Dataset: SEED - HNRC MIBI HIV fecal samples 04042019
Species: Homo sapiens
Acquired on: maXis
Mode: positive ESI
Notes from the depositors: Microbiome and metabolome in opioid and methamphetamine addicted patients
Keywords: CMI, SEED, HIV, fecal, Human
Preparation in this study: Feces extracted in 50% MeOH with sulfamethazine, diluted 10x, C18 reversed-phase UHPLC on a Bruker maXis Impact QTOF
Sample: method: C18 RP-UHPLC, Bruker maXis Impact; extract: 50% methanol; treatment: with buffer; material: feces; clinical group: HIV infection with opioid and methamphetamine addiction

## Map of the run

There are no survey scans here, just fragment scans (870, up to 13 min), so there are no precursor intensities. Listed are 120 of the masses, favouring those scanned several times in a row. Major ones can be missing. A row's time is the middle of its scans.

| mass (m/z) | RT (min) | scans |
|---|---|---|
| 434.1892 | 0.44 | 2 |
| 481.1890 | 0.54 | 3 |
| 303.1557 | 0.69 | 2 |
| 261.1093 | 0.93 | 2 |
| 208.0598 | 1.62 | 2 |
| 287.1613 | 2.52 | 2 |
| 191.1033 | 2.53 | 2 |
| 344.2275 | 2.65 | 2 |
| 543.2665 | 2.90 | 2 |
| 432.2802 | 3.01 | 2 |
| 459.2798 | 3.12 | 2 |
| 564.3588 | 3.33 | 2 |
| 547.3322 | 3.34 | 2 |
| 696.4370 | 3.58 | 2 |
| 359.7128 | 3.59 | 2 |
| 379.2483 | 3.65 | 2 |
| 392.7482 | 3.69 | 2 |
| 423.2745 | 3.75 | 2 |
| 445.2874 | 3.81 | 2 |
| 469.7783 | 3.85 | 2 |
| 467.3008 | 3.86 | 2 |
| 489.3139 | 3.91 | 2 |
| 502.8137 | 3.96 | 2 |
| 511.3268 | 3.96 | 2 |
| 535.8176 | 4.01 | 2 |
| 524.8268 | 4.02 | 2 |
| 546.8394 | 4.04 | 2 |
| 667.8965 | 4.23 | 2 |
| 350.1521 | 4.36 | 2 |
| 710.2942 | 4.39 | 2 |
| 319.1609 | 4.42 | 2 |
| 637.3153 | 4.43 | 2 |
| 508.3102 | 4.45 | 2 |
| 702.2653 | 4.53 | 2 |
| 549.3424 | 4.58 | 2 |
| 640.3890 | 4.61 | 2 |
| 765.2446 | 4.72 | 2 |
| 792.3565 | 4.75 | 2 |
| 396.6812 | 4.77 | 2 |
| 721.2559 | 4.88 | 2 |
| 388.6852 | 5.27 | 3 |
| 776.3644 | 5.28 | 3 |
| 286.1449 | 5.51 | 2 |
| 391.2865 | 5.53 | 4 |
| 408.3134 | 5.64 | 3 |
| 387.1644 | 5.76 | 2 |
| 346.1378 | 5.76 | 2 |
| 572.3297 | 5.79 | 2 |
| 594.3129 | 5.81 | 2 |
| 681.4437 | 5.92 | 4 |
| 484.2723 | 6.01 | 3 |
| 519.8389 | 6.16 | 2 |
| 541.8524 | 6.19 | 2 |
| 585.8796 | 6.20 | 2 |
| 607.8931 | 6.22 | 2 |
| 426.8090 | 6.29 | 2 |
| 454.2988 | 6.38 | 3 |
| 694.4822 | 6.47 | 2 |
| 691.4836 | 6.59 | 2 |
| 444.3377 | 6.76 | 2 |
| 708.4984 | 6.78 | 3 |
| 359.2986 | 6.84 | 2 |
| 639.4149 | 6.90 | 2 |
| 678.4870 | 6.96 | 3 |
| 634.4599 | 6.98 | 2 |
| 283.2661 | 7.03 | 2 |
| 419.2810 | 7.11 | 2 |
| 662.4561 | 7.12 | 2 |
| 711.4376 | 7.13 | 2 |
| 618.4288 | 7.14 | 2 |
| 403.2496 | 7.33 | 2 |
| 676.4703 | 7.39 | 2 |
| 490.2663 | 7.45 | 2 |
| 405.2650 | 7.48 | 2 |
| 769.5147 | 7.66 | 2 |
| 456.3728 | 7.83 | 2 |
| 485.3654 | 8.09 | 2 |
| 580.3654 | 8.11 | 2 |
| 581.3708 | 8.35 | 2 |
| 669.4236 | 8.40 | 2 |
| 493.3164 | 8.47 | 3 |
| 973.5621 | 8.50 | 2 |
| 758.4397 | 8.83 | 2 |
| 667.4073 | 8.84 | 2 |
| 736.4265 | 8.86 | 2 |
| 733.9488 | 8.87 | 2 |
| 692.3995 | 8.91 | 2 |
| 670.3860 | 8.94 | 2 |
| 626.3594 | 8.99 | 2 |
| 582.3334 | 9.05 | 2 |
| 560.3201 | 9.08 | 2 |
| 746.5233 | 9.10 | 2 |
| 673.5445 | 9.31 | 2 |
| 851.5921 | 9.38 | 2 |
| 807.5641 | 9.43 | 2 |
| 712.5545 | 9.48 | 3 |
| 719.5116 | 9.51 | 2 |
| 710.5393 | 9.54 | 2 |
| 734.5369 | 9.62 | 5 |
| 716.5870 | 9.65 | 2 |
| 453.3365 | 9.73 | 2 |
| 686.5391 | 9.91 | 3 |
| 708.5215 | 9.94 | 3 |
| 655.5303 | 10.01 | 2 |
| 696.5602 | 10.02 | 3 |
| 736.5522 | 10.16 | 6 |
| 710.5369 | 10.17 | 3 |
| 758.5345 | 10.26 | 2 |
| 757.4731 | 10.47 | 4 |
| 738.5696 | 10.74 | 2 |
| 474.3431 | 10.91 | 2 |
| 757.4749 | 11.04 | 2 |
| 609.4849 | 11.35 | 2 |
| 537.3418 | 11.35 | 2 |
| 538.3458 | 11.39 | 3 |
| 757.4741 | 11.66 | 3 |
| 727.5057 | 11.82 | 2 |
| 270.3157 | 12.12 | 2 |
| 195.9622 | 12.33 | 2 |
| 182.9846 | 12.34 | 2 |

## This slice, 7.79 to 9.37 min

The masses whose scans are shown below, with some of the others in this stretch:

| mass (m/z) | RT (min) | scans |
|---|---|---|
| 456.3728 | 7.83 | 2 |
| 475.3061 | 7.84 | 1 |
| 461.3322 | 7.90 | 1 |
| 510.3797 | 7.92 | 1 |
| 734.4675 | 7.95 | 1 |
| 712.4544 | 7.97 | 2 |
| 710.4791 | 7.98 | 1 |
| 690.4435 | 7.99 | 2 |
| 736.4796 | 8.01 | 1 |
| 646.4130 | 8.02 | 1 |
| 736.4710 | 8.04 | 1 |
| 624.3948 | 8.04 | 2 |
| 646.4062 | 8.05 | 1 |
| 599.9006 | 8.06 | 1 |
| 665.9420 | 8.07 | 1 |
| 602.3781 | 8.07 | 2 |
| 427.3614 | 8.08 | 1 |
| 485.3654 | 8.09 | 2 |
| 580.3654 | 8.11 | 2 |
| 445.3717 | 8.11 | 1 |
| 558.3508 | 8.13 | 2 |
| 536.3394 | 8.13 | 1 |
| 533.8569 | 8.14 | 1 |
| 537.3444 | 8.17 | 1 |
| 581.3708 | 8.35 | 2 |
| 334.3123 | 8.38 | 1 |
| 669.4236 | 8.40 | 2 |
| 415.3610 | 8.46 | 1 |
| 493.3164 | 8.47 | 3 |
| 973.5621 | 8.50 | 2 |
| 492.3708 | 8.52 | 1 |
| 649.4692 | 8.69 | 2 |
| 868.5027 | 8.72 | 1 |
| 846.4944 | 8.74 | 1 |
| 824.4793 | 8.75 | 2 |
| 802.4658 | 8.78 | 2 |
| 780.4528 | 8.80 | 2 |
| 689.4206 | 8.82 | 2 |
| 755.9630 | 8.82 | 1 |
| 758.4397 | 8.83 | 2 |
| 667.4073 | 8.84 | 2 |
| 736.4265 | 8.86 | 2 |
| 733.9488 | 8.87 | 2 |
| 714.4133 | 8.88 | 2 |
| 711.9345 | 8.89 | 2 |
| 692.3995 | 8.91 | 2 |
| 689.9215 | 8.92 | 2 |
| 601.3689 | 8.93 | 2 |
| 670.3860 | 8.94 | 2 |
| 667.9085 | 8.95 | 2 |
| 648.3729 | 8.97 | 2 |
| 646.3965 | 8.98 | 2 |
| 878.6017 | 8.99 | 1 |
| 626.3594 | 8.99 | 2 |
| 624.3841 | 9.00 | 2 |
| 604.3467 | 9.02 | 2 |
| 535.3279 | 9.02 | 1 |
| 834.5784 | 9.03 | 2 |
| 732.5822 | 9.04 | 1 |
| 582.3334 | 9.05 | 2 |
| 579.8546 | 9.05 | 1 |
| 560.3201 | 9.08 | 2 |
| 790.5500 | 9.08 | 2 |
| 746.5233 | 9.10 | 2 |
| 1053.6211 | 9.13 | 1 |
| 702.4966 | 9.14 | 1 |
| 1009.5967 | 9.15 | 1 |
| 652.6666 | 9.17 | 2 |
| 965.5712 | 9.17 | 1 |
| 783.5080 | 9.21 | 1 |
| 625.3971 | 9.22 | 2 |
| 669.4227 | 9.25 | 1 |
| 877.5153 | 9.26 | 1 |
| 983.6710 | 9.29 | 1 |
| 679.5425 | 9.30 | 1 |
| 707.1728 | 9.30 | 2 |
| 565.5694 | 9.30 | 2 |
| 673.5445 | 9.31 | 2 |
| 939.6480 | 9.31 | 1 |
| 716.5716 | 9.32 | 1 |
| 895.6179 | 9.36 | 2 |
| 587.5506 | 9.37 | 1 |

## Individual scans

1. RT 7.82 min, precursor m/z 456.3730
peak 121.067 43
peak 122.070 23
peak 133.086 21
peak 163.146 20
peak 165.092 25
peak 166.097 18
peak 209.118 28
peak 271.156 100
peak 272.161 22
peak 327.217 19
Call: Likely formula C26H46O5 ([M+NH4]+, ion C26H50NO5+). Class: Benzene and substituted derivatives.
Ranked candidates for C26H46O5 [M+NH4]+:
- CC(C)(C)CC(C)(C)c1ccc(OCCOCCOCCOCCOC(C)(C)C)cc1 (in silico), p=0.13
- not listed, p=0.87

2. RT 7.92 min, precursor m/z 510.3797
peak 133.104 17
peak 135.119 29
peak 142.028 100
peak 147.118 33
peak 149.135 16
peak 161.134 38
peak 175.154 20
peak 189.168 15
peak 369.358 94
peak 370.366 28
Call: Losses from the precursor: C2H8NO4P to 369.358.

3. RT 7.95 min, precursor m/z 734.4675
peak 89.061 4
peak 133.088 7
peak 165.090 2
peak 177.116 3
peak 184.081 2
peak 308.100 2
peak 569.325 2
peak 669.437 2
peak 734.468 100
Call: Best ion formula, uncertain: C37H68NO13+.
Ranked candidates for C37H67NO13 [M+H]+:
- CCCCCCCCC(=O)OCCOCCOCCOCCOCCOCCOCCOCCOCCOCCOCCOc1ccc(N)cc1, p=0.16
- CCCCCCCOCCOCCOCCOCCOCCOCCOCCOCCOCCOCCOCCOc1ccc(NC(C)=O)cc1, p=0.08
- not listed, p=0.76

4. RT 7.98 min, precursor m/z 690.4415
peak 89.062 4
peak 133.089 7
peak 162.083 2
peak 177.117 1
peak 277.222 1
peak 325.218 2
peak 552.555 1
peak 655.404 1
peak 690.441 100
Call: Losses from the precursor: H2O + NH3 to 655.404. Best ion formula, uncertain: C35H64NO12+.
Ranked candidates for C35H63NO12 [M+H]+:
- CCCCCCCOCCOCCOCCOCCOCCOCCOCCOCCOCCOCCOc1ccc(NC(C)=O)cc1, p=0.22
- CCCCCCCCC(=O)OCCOCCOCCOCCOCCOCCOCCOCCOCCOCCOc1ccc(N)cc1, p=0.06
- not listed, p=0.72

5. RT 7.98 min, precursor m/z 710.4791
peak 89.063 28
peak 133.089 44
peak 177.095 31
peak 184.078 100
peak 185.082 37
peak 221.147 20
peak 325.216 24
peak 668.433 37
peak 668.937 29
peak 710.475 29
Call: Losses from the precursor: C3H6 to 668.433. Best ion formula, uncertain: C36H70NO12+. What was isolated is the M+2 isotope of that ion.

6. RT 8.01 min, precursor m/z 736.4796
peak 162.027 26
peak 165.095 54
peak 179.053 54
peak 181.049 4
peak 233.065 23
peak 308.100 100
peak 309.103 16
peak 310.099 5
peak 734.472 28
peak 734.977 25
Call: Best ion formula, uncertain: C37H68NO13+. What was isolated is the M+2 isotope of that ion.

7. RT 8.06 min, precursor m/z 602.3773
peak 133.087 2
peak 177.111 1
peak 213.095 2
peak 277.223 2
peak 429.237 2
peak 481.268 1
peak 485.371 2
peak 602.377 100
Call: Best ion formula, uncertain: C27H56NO13+.

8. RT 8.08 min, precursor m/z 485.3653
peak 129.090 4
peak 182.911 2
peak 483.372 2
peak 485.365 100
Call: Likely formula C29H50O4 ([M+Na]+, ion C29H50NaO4+). This ion alone may not settle the call.

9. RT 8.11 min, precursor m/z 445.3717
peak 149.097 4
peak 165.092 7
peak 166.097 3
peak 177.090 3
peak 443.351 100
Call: Composition C29H49O3+; not identified further. A better scan would help confirm this.

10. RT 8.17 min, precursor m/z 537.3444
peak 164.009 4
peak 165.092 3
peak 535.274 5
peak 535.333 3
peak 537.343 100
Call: Likely siloxane background ion. A better scan would help confirm this.

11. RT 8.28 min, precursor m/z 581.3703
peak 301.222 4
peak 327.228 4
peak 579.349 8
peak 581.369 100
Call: Best ion formula, uncertain: C30H54NaO9+. This ion alone may not settle the call.

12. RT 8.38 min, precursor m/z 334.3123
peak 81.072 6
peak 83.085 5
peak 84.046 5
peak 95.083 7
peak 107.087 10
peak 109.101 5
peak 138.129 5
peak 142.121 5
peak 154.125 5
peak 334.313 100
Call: Composition C22H40NO+; not identified further. A better scan would help confirm this.

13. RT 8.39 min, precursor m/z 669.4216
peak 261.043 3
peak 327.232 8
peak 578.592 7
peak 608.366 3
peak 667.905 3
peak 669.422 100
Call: Composition C34H62NaO11+; not identified further. This ion alone may not settle the call.

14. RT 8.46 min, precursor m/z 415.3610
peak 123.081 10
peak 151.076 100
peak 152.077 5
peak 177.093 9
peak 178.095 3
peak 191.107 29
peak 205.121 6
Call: Likely formula C28H46O2 ([M+H]+, ion C28H47O2+).
Ranked candidates for C28H46O2 [M+H]+:
- CC(C)=CCCC(C)CCCC(C)CCCC1(C)CCc2cc(O)c(C)c(C)c2O1, p=0.28
- CC(C)=CCCC(C)CCCC(C)CCCC1(C)CCc2c(C)c(O)cc(C)c2O1, p=0.13
- not listed, p=0.59

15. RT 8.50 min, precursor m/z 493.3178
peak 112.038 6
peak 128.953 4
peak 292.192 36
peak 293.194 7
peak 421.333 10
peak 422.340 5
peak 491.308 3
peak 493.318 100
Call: Best ion formula, uncertain: C26H46NaO7+. This ion alone may not settle the call.

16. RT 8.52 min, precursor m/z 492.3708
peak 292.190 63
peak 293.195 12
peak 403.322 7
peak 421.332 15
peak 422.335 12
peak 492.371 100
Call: Best ion formula, uncertain: C27H51NNaO5+. A better scan would help confirm this.

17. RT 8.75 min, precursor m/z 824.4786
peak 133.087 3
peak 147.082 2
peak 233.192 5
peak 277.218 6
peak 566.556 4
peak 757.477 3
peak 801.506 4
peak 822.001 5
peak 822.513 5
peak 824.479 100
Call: Unknown.

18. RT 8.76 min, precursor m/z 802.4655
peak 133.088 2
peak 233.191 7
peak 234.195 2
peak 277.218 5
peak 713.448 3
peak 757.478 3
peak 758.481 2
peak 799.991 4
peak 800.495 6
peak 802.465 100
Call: No annotation.

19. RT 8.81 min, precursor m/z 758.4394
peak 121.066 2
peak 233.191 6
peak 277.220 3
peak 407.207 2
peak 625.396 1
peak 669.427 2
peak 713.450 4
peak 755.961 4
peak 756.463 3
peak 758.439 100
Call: Unassigned.

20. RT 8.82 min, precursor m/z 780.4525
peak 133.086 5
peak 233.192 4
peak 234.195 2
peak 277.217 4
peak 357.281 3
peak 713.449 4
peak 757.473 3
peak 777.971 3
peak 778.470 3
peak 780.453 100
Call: Unassigned.

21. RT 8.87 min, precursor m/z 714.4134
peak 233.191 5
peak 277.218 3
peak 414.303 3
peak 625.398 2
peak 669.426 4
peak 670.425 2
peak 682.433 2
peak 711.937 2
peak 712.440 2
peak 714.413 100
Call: Losses from the precursor: CO2 to 670.425.

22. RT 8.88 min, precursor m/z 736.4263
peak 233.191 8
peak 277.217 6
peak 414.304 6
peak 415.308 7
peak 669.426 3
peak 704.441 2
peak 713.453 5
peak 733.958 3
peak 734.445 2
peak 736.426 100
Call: Candidate ion formulas, none certain: C39H62NO12+, score 0.10.

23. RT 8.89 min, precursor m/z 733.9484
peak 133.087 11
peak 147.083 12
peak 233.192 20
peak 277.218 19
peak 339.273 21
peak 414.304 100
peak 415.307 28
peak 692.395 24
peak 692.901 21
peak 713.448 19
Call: Not annotated.

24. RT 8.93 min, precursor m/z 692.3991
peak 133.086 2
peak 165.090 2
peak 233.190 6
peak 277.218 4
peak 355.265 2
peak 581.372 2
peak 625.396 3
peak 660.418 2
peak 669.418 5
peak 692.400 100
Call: Unknown.

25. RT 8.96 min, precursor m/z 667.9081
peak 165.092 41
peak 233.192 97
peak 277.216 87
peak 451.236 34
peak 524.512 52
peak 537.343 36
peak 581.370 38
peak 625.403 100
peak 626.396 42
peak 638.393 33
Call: No confident match or formula.

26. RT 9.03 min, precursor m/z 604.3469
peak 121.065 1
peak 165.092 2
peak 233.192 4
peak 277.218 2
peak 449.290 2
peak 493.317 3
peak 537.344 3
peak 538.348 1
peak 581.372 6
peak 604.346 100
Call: No confident match or formula.

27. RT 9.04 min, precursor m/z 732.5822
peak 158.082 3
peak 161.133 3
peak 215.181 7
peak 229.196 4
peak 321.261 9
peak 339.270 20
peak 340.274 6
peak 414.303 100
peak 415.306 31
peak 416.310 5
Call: Likely formula C44H77NO7 ([M+H]+, ion C44H78NO7+).
Ranked candidates for C44H77NO7 [M+H]+:
- CCCCCCC(O)CCCCCCCCCCC(=O)OC1CCC2(C)C(CCC3C2CC(O)C2(C)C(C(C)CCC(=O)NCC(=O)O)CCC32)C1 (in silico), p=0.16
- not listed, p=0.84

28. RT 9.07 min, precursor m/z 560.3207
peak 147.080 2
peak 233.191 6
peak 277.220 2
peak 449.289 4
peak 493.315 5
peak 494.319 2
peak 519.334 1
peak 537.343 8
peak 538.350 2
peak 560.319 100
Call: Unknown.

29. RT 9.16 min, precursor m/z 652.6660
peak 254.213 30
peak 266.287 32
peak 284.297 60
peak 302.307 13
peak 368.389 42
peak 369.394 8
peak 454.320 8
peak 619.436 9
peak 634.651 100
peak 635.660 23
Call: Likely formula C42H85NO3 ([M+H]+, ion C42H86NO3+). Class: Sphingolipids.

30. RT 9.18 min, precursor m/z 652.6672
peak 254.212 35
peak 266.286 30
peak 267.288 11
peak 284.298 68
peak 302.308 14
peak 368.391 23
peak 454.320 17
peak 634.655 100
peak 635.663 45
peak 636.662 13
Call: Likely formula C42H85NO3 ([M+H]+, ion C42H86NO3+). Class: Sphingolipids.

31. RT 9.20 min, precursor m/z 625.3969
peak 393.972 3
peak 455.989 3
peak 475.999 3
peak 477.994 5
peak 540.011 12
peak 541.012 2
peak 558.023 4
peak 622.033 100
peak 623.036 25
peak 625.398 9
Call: Composition C32H58NaO10+; not identified further. This ion alone may not settle the call. Some main peaks are unassigned, so the spectrum may be mixed.

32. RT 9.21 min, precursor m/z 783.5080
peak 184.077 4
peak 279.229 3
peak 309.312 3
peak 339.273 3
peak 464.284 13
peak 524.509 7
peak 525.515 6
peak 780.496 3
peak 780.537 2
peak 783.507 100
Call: Best ion formula, uncertain: C44H72NaO10+. A better scan would help confirm this.

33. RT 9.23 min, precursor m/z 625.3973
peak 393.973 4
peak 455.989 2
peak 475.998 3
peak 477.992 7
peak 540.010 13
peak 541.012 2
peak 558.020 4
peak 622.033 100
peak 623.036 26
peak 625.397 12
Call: Composition C32H58NaO10+; not identified further. This ion alone may not settle the call. Some main peaks are unassigned, so the spectrum may be mixed.

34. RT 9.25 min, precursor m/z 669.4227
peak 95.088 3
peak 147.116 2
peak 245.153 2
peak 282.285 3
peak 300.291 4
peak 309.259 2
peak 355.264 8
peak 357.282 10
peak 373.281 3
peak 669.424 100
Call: Best ion formula, uncertain: C34H62NaO11+. This ion alone may not settle the call.

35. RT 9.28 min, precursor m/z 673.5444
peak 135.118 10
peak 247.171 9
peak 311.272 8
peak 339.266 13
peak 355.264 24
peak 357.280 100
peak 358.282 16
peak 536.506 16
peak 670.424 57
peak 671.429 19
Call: Likely CCCCCCCCC=CCCCCCCCC(=O)OC1CCC2(C)C(C1)CC(O)C1C2CC(O)C2(C)C(C(C)CCC(=O)O)CCC12 or a close isomer (C42H72O6, [M+H]+). A better scan would help confirm this.

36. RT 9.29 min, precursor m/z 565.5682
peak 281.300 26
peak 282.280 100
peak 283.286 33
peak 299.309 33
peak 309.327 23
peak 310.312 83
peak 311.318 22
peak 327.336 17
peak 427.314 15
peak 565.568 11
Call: Likely N-[2-(hexadecanoylamino)ethyl]octadecanamide, CCCCCCCCCCCCCCCCCC(=O)NCCNC(=O)CCCCCCCCCCCCCCC or a close isomer (C36H72N2O2, [M+H]+). Class: Fatty Acyls.

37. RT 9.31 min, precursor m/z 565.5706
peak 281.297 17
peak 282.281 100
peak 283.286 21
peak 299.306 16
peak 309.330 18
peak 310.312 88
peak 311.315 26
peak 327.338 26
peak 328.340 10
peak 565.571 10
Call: Likely N-[2-(hexadecanoylamino)ethyl]octadecanamide, CCCCCCCCCCCCCCCCCC(=O)NCCNC(=O)CCCCCCCCCCCCCCC or a close isomer (C36H72N2O2, [M+H]+).

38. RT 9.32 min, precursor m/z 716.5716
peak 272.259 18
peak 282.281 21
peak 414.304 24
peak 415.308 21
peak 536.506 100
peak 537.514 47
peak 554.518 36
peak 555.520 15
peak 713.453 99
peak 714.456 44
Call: Losses from the precursor: C6H10O5 to 554.518, C6H12O6 to 536.506. Likely formula C40H77NO9 ([M+H]+, ion C40H78NO9+). A better scan would help confirm this.

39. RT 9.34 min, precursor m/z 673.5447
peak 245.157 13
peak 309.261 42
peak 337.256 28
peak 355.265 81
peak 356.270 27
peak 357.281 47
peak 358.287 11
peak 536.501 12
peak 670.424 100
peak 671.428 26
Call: Composition C42H73O6+; not identified further. A better scan would help confirm this.

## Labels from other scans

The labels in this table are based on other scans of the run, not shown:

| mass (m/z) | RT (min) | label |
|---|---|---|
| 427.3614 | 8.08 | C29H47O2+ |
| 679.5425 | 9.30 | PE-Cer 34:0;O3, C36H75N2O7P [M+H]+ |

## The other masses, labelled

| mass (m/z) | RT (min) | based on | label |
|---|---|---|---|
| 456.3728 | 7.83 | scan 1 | probably C26H46O5 [M+NH4]+ |
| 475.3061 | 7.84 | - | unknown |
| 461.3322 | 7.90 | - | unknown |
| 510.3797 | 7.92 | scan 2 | unknown |
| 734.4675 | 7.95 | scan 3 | tentatively C37H68NO13+ |
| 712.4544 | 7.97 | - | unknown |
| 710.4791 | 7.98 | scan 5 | perhaps an isotope peak of C36H70NO12+ |
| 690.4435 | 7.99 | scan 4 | tentatively C35H64NO12+ |
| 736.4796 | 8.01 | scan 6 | perhaps an isotope peak of C37H68NO13+ |
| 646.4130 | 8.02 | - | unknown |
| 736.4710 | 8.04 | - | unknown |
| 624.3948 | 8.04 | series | probably a PEG-type polymer or detergent, in a series 44.026 Da apart in neutral mass |
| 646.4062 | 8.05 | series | probably a PEG-type polymer or detergent, in a series 44.026 Da apart in neutral mass |
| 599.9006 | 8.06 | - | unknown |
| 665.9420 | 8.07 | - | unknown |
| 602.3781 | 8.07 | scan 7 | tentatively C27H56NO13+, in a PEG-type series, so probably a contaminant |
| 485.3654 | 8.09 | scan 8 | probably C29H50O4 [M+Na]+ |
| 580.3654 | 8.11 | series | probably a PEG-type polymer or detergent, in a series 44.026 Da apart in neutral mass |
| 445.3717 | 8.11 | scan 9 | probably C29H49O3+ |
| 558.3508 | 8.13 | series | probably a PEG-type polymer or detergent, in a series 44.026 Da apart in neutral mass |
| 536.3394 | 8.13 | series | probably a PEG-type polymer or detergent, in a series 44.026 Da apart in neutral mass |
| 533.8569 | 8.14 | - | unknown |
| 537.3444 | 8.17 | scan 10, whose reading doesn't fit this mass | unknown |
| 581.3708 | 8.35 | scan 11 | tentatively C30H54NaO9+ |
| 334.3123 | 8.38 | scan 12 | probably C22H40NO+ |
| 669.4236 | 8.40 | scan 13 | probably C34H62NaO11+ |
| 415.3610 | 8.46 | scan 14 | probably C28H46O2 [M+H]+ |
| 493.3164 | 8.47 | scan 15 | tentatively C26H46NaO7+ |
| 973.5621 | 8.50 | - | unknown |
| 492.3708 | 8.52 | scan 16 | tentatively C27H51NNaO5+ |
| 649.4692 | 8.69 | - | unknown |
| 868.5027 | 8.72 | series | probably a PEG-type polymer or detergent, in a series 44.026 Da apart in neutral mass |
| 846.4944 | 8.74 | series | probably a PEG-type polymer or detergent, in a series 44.026 Da apart in neutral mass |
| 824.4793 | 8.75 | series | probably a PEG-type polymer or detergent, in a series 44.026 Da apart in neutral mass |
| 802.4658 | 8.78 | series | probably a PEG-type polymer or detergent, in a series 44.026 Da apart in neutral mass |
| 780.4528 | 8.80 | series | probably a PEG-type polymer or detergent, in a series 44.026 Da apart in neutral mass |
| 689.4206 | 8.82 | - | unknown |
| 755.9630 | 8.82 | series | probably a PEG-type polymer or detergent, in a series 44.026 Da apart in neutral mass |
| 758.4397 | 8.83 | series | probably a PEG-type polymer or detergent, in a series 44.026 Da apart in neutral mass |
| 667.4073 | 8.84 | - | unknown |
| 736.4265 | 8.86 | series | probably a PEG-type polymer or detergent, in a series 44.026 Da apart in neutral mass |
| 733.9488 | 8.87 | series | probably a PEG-type polymer or detergent, in a series 44.026 Da apart in neutral mass |
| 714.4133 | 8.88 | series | probably a PEG-type polymer or detergent, in a series 44.026 Da apart in neutral mass |
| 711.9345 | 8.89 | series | probably a PEG-type polymer or detergent, in a series 44.026 Da apart in neutral mass |
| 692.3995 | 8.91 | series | probably a PEG-type polymer or detergent, in a series 44.026 Da apart in neutral mass |
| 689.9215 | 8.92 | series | probably a PEG-type polymer or detergent, in a series 44.026 Da apart in neutral mass |
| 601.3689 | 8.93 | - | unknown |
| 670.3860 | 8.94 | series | probably a PEG-type polymer or detergent, in a series 44.026 Da apart in neutral mass |
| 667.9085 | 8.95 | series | probably a PEG-type polymer or detergent, in a series 44.026 Da apart in neutral mass |
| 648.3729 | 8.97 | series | probably a PEG-type polymer or detergent, in a series 44.026 Da apart in neutral mass |
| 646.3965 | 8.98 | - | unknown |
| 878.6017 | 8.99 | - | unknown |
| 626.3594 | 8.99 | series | probably a PEG-type polymer or detergent, in a series 44.026 Da apart in neutral mass |
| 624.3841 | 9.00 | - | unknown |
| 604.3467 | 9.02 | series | probably a PEG-type polymer or detergent, in a series 44.026 Da apart in neutral mass |
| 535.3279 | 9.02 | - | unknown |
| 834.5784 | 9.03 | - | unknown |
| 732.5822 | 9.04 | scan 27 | probably C44H77NO7 [M+H]+ |
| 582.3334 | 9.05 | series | probably a PEG-type polymer or detergent, in a series 44.026 Da apart in neutral mass |
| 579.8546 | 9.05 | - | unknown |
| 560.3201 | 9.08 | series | probably a PEG-type polymer or detergent, in a series 44.026 Da apart in neutral mass |
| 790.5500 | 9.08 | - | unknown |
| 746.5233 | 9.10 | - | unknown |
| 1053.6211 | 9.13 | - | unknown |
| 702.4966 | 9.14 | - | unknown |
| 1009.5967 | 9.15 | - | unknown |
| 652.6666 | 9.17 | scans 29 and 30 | probably C42H85NO3 [M+H]+ |
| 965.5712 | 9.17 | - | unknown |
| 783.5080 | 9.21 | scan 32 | tentatively C44H72NaO10+ |
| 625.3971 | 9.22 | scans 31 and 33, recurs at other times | probably C32H58NaO10+ (the spectrum may be mixed) (perhaps background, or a peak's tail) |
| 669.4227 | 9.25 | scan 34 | tentatively C34H62NaO11+ |
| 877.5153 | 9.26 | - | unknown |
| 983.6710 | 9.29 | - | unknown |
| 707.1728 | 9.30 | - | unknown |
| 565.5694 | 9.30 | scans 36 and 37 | likely N-[2-(hexadecanoylamino)ethyl]octadecanamide or an isomer, C36H72N2O2 [M+H]+, usually a lab contaminant |
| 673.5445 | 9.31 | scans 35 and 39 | likely CCCCCCCCC=CCCCCCCCC(=O)OC1CCC2(C)C(C1)CC(O)C1C2CC(O)C2(C)C(C(C)CCC(=O)O)CCC12 or an isomer, C42H72O6 [M+H]+ |
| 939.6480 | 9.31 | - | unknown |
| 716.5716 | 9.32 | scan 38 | probably C40H77NO9 [M+H]+ |
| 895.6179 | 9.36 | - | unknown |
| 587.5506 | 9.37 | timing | probably [M+Na]+ of the molecule that gives 565.5694 (likely N-[2-(hexadecanoylamino)ethyl]octadecanamide or an isomer), usually a lab contaminant |

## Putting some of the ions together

- At 9.30 min, 2 masses probably come from one molecule, likely N-[2-(hexadecanoylamino)ethyl]octadecanamide or an isomer (C36H72N2O2), usually a lab contaminant: 565.5694 [M+H]+ and 587.5506 [M+Na]+.